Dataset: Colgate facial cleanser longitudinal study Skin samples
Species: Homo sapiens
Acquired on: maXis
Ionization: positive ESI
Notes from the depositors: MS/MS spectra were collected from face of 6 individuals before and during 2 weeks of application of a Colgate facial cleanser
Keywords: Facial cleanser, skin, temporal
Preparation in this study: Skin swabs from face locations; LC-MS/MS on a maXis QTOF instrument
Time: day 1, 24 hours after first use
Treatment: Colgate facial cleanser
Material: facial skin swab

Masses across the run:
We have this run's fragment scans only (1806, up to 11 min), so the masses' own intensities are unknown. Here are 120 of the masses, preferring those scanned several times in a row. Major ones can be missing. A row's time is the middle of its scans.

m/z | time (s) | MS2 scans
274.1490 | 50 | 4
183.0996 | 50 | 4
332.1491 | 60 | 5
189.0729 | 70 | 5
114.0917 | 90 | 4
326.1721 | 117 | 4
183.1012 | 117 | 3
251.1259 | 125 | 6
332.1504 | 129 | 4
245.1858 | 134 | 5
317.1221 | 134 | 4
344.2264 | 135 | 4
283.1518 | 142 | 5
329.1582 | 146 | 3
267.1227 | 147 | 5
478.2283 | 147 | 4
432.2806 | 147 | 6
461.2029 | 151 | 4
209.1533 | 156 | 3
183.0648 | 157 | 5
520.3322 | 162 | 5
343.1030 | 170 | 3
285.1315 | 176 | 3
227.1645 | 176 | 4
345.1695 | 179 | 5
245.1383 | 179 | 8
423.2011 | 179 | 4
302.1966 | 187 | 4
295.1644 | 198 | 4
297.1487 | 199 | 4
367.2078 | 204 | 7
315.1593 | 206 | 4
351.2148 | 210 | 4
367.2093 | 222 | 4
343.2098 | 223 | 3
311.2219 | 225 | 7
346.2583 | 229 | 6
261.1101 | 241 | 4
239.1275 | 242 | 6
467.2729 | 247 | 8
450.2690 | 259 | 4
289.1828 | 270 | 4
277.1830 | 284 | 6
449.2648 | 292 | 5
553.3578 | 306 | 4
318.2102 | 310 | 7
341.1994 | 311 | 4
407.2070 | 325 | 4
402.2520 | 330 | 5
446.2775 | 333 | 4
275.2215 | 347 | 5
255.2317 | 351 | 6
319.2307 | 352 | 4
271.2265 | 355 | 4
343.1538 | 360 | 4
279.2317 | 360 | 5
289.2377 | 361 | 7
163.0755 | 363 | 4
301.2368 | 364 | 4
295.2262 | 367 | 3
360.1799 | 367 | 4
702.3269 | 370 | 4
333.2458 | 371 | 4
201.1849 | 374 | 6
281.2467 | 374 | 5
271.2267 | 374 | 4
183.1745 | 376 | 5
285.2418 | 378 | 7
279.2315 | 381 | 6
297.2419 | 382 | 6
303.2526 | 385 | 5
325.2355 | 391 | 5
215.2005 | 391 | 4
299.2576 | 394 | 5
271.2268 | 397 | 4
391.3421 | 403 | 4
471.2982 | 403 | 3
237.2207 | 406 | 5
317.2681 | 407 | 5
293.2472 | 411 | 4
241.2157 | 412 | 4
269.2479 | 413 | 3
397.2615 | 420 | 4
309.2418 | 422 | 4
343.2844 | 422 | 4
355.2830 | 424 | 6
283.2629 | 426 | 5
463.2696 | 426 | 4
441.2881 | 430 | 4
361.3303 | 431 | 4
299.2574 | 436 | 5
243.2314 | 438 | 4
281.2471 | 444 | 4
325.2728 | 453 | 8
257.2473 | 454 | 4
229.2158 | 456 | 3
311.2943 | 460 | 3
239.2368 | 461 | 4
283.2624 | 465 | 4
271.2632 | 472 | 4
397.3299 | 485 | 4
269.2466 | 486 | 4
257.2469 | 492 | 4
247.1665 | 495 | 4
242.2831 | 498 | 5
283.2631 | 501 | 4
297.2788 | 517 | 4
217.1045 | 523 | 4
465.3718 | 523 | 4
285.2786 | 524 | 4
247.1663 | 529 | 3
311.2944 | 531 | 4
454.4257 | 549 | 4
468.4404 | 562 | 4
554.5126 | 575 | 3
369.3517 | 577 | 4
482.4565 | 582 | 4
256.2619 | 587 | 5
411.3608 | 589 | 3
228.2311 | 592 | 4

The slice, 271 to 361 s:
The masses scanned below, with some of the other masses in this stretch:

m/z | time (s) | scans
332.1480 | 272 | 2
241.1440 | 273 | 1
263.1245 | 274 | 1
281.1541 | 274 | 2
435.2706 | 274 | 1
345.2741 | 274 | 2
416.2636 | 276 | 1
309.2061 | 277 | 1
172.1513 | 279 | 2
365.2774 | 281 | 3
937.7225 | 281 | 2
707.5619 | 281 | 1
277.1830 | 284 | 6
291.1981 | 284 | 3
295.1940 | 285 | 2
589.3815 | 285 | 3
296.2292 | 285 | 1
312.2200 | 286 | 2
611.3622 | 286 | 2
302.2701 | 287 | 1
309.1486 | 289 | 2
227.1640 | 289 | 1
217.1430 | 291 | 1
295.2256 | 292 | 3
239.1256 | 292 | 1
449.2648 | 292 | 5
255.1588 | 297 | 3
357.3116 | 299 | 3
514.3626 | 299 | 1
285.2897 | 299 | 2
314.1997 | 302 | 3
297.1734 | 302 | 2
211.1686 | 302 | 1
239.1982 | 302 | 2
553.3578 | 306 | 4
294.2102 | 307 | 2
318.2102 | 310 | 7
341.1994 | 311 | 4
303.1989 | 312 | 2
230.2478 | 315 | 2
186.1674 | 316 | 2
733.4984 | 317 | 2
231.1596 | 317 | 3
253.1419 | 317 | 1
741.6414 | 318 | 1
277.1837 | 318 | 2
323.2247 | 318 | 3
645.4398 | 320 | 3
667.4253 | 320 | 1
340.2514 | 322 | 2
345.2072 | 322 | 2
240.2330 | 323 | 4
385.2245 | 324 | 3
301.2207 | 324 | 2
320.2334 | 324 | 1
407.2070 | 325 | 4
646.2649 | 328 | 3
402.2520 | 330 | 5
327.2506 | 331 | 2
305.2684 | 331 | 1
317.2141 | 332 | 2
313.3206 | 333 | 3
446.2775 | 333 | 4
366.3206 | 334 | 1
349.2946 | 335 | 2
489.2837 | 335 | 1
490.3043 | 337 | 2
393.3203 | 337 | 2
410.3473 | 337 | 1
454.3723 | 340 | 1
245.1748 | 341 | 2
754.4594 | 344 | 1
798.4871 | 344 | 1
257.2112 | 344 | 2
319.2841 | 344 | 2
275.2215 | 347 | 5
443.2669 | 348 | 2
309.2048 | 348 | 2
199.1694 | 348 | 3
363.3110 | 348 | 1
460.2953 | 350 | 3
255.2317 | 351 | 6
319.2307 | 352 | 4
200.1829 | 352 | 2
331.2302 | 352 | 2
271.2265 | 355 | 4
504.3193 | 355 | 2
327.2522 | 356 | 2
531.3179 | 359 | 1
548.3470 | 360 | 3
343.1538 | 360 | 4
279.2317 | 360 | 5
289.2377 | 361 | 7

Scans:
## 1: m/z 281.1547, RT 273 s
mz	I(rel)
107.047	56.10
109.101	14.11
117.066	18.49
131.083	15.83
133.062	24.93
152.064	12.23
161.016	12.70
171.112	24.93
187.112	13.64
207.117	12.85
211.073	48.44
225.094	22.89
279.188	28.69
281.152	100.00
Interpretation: Tentative composition C19H21O2+. This scan alone may not settle the call. Much of the strong signal is not assigned to this ion.

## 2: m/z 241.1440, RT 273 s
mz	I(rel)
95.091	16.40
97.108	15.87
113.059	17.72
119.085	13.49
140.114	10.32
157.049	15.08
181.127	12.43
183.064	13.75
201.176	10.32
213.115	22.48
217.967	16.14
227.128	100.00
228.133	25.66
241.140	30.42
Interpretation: Tentative composition C13H21O4+. This scan alone may not settle the call. Estimated probability 0.79.
Peak assignments: 113.059 C6H9O2+ loss of C7H12O2; 119.085 C9H11+ loss of C4H10O4; 157.049 C7H9O4+ loss of C6H12; 227.128 C12H19O4+ loss of CH2

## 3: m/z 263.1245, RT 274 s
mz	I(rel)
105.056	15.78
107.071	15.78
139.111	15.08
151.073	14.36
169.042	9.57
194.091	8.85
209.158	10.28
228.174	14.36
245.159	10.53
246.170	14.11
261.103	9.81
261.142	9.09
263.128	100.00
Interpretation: Tentative composition C13H20NaO4+. This scan alone may not settle the call.

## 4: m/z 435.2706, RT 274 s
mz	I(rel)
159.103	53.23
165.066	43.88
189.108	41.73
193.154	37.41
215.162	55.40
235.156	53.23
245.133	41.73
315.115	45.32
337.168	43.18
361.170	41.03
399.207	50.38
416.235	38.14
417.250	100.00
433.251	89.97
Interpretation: Tentative composition C25H39O6+. This scan alone may not settle the call.

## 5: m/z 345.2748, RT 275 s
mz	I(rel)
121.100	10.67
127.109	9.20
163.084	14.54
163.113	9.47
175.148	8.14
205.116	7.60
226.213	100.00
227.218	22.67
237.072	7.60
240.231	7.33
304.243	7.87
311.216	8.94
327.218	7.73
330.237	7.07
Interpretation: Tentative composition C18H37N2O4+.

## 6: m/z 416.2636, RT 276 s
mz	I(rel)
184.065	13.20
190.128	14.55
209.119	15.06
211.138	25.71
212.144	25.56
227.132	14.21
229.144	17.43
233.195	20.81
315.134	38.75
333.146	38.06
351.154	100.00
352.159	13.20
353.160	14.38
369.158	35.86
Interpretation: Tentative composition C21H38NO7+. Much of the strong signal is not assigned to this ion.

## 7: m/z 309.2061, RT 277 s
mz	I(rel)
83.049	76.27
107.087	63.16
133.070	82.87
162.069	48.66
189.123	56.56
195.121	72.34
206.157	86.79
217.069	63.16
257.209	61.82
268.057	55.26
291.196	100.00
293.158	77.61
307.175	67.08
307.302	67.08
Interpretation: Tentative composition C18H29O4+. This scan alone may not settle the call.

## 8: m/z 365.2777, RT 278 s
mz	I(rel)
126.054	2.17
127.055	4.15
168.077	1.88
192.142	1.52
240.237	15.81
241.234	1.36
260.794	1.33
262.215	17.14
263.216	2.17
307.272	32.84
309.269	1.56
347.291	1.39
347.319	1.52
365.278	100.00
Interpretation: [M+Na]+ of C19H38N2O3; probably Lauramidopropyl betaine, CCCCCCCCCCCC(=O)NCCC[N+](C)(C)CC(=O)[O-] or a near isomer. Estimated probability 0.90.
Peak assignments: 126.054 C4H9NNaO2+; 127.055 C10H7+; 307.272 C17H36N2NaO+ loss of C2H2O2; 365.278 C19H38N2NaO3+ precursor

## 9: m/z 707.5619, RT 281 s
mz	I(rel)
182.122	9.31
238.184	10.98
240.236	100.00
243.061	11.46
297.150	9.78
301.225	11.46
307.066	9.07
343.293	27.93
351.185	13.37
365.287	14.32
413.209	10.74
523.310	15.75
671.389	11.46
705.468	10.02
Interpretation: Ion formula C38H76N4NaO6+; adduct and structure open. Another ion of the same compound would help confirm this. Much of the strong signal is not assigned to this ion.

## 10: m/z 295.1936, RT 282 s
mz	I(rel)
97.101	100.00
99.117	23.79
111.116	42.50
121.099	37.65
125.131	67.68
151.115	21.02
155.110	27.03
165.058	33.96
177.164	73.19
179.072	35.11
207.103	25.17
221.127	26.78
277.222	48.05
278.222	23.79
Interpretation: Tentative composition C14H31O4S+.

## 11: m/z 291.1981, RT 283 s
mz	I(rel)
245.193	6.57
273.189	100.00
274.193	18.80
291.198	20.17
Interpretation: C15H31O3S+; most likely C15H30O3S as [M+H]+. No structure assigned. Estimated probability 0.78.
Peak assignments: 245.193 C14H29OS+ loss of CH2O2; 273.189 C15H29O2S+ loss of H2O; 291.198 C15H31O3S+ precursor

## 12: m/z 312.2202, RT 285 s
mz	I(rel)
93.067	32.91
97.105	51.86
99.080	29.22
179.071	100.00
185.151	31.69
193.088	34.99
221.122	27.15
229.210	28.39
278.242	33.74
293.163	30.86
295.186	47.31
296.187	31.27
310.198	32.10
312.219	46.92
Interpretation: Tentative composition C14H34NO4S+. Another ion of the same compound would help confirm this. Much of the strong signal is not assigned to this ion.

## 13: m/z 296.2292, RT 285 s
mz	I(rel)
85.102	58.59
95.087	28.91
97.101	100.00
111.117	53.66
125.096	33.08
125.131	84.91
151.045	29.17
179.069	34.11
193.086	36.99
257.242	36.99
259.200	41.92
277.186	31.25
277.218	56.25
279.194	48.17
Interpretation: Small ions: 111.117 C8H15+, 97.101 C7H13+, 85.102 C6H13+.

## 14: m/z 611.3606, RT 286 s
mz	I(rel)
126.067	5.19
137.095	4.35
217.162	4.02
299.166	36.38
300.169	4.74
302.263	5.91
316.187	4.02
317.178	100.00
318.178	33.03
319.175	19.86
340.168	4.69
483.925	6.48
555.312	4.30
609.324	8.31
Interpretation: Tentative composition C28H60NaO8S2+. Estimated probability 0.67.
Peak assignments: 217.162 C12H25OS+

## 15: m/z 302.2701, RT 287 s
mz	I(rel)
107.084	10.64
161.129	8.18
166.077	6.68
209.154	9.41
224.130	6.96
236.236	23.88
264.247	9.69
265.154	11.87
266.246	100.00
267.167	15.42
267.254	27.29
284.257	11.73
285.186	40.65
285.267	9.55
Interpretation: Tentative composition C17H36NO3+. This scan alone may not settle the call.

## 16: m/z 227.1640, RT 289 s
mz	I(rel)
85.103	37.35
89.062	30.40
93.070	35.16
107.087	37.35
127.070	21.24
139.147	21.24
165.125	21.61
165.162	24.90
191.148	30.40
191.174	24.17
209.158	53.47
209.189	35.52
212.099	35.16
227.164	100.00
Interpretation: C13H23O3+; most likely C13H22O3 as [M+H]+. No structure assigned. Much of the strong signal is not assigned to this ion.

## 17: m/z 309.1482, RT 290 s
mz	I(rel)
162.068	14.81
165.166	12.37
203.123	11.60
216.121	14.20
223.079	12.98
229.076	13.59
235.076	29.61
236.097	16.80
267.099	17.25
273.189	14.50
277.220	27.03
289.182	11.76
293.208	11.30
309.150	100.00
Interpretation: Tentative composition C20H21O3+. Much of the strong signal is not assigned to this ion.

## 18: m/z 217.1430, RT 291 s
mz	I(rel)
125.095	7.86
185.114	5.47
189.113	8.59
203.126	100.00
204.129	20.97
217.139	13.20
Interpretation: Ion formula C11H21O4+; adduct and structure open. This scan alone may not settle the call.

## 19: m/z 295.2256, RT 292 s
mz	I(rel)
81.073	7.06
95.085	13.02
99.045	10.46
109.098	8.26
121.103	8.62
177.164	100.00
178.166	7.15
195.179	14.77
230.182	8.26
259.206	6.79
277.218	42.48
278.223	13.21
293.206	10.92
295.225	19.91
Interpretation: C18H31O3+; most likely C18H30O3 as [M+H]+. No structure assigned. Estimated probability 0.76.
Peak assignments: 95.085 C7H11+; 99.045 C5H7O2+ loss of C13H24O; 177.164 C13H21+ loss of C5H10O3; 259.206 C18H27O+ loss of 2 H2O; 277.218 C18H29O2+ loss of H2O; 295.225 C18H31O3+ precursor

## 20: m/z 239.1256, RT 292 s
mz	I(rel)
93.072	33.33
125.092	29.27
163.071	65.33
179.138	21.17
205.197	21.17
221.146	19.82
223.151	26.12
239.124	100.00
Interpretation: Tentative composition C11H20NaO4+. This scan alone may not settle the call.

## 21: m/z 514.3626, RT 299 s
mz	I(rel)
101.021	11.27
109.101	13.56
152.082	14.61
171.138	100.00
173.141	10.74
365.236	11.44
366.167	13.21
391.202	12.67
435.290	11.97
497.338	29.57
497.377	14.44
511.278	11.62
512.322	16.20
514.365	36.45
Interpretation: Mass differences fit NH3 to 497.338. Formula candidates: C30H48N3O4+, score 0.33.

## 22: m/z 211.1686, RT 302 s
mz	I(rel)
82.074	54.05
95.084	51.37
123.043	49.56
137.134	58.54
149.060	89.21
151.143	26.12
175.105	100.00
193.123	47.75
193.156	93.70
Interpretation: C13H23O2+; most likely C13H22O2 as [M+H]+. No structure assigned. Much of the strong signal is not assigned to this ion.

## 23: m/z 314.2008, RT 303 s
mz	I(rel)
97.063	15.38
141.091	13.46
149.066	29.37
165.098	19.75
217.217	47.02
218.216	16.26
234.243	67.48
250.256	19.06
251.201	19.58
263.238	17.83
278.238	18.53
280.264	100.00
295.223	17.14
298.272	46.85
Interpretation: Mass differences fit SO3 to 234.243.

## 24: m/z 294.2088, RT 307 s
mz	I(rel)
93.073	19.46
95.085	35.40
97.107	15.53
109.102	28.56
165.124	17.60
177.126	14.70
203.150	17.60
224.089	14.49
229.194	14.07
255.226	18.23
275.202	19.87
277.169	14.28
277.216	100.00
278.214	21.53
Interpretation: Tentative composition C14H32NO3S+. Another ion of the same compound would help confirm this. Much of the strong signal is not assigned to this ion.

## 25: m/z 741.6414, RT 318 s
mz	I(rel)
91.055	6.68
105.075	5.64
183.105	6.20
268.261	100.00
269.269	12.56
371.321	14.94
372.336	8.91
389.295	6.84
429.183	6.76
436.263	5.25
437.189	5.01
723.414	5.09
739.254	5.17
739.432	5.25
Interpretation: Tentative composition C42H85N4O6+. This scan alone may not settle the call. Estimated probability 0.77.
Peak assignments: 91.055 C7H7+; 269.269 C15H33N4+; 371.321 C23H39N4+; 372.336 C24H42N3+

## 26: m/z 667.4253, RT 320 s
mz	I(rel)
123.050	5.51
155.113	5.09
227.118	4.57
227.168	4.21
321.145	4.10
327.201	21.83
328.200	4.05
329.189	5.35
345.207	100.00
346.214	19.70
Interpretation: Tentative composition C32H68NaO8S2+. Another ion of the same compound would help confirm this. Estimated probability 0.89.

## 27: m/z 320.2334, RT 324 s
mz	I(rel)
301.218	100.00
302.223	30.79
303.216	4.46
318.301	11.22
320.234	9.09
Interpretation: Formula candidates: C16H35NO3P+, score 0.10.

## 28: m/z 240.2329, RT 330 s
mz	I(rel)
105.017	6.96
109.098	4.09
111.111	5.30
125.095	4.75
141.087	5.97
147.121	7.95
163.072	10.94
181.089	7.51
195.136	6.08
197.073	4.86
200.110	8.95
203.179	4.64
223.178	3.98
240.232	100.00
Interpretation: Tentative composition C15H30NO+. This scan alone may not settle the call.

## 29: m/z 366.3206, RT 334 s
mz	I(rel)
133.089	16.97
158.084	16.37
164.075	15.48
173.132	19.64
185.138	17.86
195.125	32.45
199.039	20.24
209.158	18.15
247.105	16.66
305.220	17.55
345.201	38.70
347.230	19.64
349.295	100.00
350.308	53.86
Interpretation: Ion formula C19H44NO5+; adduct and structure open. Another ion of the same compound would help confirm this. Much of the strong signal is not assigned to this ion.

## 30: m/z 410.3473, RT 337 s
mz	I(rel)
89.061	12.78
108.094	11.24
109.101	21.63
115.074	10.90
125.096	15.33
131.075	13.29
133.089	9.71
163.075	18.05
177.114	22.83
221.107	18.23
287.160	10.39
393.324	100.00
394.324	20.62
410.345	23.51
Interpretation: Tentative composition C21H48NO6+. Another ion of the same compound would help confirm this. Estimated probability 0.86.
Peak assignments: 109.101 C8H13+; 125.096 C8H13O+; 393.324 C21H45O6+ loss of NH3; 410.345 C21H48NO6+ precursor

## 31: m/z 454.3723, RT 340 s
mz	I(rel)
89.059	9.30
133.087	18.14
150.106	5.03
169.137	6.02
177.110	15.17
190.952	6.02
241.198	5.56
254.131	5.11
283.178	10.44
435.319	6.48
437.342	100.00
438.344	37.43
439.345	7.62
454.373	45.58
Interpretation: Tentative composition C23H52NO7+. Another ion of the same compound would help confirm this.

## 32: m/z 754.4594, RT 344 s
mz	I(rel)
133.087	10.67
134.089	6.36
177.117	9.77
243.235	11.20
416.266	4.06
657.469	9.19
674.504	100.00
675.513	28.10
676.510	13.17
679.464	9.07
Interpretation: Tentative composition C33H72NO15S+. Another ion of the same compound would help confirm this.

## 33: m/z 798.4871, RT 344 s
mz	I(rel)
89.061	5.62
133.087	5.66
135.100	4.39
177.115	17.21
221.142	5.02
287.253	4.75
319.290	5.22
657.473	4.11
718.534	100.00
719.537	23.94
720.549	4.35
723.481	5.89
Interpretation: Mass differences fit SO3 to 718.534. Small ions: 89.061 C4H9O2+.

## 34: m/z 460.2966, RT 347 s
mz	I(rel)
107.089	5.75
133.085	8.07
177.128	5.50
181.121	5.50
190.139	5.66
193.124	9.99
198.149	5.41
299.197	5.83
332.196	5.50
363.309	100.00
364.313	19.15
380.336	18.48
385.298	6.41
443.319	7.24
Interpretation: C20H46NO8S+; most likely C20H42O8S as [M+NH4]+. No structure assigned. This scan alone may not settle the call. Estimated probability 0.75.
Chance of each structure for C20H42O8S [M+NH4]+: CCCCCCCCCCCCOCCOCCOCCOCCOS(=O)(=O)O: 0.45; other: 0.55
Peak assignments: 177.128 C12H17O+; 181.121 C11H17O2+; 193.124 C12H17O2+; 198.149 C11H20NO2+; 363.309 C20H43O5+ loss of H3NO3S

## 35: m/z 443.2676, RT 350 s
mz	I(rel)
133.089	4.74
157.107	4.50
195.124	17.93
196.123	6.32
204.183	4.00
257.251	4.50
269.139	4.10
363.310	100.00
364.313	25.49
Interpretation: Elutes with scan 34, and together they fit one molecule, C20H42O8S, as [M+NH4]+ there and [M+H]+ here. [M+H]+ of C20H42O8S; probably CCCCCCCCCCCCOCCOCCOCCOCCOS(=O)(=O)O or a near isomer. This scan alone may not settle the call. Estimated probability 0.70.
Peak assignments: 195.124 C8H19O5+; 363.310 C20H43O5+ loss of SO3

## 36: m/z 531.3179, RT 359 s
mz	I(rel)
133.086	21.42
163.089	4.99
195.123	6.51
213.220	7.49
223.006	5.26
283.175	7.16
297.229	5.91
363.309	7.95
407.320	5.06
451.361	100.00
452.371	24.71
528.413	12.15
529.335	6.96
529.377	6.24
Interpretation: Tentatively CCCCCCCCCCCCOCCOCCOCCOCCOCCOCCOS(=O)(=O)O or a related isomer (C24H50O10S, [M+H]+). This scan alone may not settle the call. Estimated probability 0.60.
Peak assignments: 133.086 C6H13O3+; 195.123 C8H19O5+; 363.309 C20H43O5+ loss of C4H8O5S; 407.320 C22H47O4S+ loss of C2H4O6; 451.361 C24H51O7+ loss of SO3

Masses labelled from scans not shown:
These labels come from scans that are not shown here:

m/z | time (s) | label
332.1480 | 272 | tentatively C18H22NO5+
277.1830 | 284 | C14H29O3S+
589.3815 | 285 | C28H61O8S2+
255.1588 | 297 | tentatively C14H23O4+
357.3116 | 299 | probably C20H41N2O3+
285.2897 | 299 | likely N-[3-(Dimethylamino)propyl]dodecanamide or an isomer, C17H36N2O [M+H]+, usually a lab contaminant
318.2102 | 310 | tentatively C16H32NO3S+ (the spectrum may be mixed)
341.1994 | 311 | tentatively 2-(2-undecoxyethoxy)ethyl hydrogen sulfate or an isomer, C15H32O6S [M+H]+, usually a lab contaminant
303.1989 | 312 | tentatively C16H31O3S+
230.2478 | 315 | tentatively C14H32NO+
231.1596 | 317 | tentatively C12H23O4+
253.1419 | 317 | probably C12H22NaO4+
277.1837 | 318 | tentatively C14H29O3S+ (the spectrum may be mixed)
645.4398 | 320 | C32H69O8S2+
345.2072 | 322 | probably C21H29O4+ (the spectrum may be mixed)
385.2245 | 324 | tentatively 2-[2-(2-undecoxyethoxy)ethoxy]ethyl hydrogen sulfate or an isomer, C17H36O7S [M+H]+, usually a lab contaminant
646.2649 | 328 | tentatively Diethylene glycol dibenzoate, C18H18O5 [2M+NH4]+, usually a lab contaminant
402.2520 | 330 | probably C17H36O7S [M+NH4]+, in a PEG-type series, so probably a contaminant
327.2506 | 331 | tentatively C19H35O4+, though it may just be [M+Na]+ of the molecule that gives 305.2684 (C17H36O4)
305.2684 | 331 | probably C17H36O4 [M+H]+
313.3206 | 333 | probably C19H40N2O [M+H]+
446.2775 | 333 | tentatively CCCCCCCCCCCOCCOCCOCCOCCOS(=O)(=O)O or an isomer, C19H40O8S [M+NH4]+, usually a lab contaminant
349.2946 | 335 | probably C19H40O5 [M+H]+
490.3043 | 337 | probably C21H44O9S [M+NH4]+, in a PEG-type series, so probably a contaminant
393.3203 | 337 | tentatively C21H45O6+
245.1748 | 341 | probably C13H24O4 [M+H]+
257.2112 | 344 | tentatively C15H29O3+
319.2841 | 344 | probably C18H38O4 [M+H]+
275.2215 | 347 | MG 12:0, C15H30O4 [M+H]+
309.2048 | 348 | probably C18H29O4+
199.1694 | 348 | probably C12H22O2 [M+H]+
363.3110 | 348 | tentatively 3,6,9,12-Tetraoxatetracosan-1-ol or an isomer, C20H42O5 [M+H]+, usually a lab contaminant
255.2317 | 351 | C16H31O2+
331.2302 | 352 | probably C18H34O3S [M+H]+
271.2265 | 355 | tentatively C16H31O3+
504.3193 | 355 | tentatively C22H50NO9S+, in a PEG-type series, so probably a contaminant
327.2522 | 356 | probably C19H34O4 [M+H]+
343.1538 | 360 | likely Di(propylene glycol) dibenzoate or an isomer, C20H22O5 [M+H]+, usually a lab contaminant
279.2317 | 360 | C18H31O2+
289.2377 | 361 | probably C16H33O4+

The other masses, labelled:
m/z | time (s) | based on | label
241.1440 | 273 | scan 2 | tentatively C13H21O4+
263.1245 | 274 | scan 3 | tentatively C13H20NaO4+
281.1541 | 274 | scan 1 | tentatively C19H21O2+ (the spectrum may be mixed)
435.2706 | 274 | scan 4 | tentatively C25H39O6+
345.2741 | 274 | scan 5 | tentatively C18H37N2O4+
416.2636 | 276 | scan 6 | tentatively C21H38NO7+ (the spectrum may be mixed)
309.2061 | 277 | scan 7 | tentatively C18H29O4+
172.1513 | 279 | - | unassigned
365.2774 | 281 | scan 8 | likely Lauramidopropyl betaine or an isomer, C19H38N2O3 [M+Na]+, usually a lab contaminant
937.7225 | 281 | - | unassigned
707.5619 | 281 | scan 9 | probably C38H76N4NaO6+ (the spectrum may be mixed)
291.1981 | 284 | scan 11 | probably C15H30O3S [M+H]+
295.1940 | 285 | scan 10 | tentatively C14H31O4S+
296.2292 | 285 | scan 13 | unassigned
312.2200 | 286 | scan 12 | tentatively C14H34NO4S+ (the spectrum may be mixed)
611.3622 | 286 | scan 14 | tentatively C28H60NaO8S2+
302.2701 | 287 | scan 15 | tentatively C17H36NO3+
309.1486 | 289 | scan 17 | tentatively C20H21O3+ (the spectrum may be mixed)
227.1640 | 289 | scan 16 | probably C13H22O3 [M+H]+ (the spectrum may be mixed)
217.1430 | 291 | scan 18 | probably C11H21O4+
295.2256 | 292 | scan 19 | probably C18H30O3 [M+H]+
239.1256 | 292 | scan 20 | tentatively C11H20NaO4+
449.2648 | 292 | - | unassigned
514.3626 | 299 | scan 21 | unassigned
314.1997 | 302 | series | probably an ethoxylated polymer, in a series 44.026 Da apart in neutral mass
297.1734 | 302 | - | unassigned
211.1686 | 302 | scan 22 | probably C13H22O2 [M+H]+ (the spectrum may be mixed)
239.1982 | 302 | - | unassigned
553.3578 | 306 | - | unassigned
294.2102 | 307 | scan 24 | tentatively C14H32NO3S+ (the spectrum may be mixed)
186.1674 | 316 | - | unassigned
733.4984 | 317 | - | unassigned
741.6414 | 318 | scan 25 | tentatively C42H85N4O6+
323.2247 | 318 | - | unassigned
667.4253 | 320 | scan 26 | tentatively C32H68NaO8S2+
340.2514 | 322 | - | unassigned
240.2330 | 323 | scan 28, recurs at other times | tentatively C15H30NO+ (perhaps background, or a peak's tail)
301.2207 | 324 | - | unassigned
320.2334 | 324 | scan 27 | unassigned
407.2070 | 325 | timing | probably [M+Na]+ of the molecule that gives 385.2245 (C17H36O7S), usually a lab contaminant
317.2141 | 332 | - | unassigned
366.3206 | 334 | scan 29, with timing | probably [M+NH4]+ of the molecule that gives 349.2946 (C19H40O5)
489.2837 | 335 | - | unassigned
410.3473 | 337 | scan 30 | tentatively C21H48NO6+
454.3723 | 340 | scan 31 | tentatively C23H52NO7+
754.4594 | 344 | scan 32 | tentatively C33H72NO15S+, in a PEG-type series, so probably a contaminant
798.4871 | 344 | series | probably an ethoxylated polymer, in a series 44.026 Da apart in neutral mass
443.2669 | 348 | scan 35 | likely CCCCCCCCCCCCOCCOCCOCCOCCOS(=O)(=O)O or an isomer, C20H42O8S [M+H]+, usually a lab contaminant
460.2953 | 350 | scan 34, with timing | probably [M+NH4]+ of the molecule that gives 443.2669 (likely CCCCCCCCCCCCOCCOCCOCCOCCOS(=O)(=O)O or an isomer), usually a lab contaminant
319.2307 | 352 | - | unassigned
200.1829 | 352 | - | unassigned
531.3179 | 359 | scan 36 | tentatively CCCCCCCCCCCCOCCOCCOCCOCCOCCOCCOS(=O)(=O)O or an isomer, C24H50O10S [M+H]+, usually a lab contaminant
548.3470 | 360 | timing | probably [M+NH4]+ of the molecule that gives 531.3179 (tentatively CCCCCCCCCCCCOCCOCCOCCOCCOCCOCCOS(=O)(=O)O or an isomer), usually a lab contaminant

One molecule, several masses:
- At 324 s, 2 masses probably come from one molecule, tentatively 2-[2-(2-undecoxyethoxy)ethoxy]ethyl hydrogen sulfate or an isomer (C17H36O7S), usually a lab contaminant: 385.2245 [M+H]+ and 407.2070 [M+Na]+.
- At 335 s, 2 masses probably come from one molecule, C19H40O5: 349.2946 [M+H]+ and 366.3206 [M+NH4]+.
- At 348 s, 2 masses probably come from one molecule, likely CCCCCCCCCCCCOCCOCCOCCOCCOS(=O)(=O)O or an isomer (C20H42O8S), usually a lab contaminant: 443.2669 [M+H]+ and 460.2953 [M+NH4]+.
- At 359 s, 2 masses probably come from one molecule, tentatively CCCCCCCCCCCCOCCOCCOCCOCCOCCOCCOS(=O)(=O)O or an isomer (C24H50O10S), usually a lab contaminant: 531.3179 [M+H]+ and 548.3470 [M+NH4]+.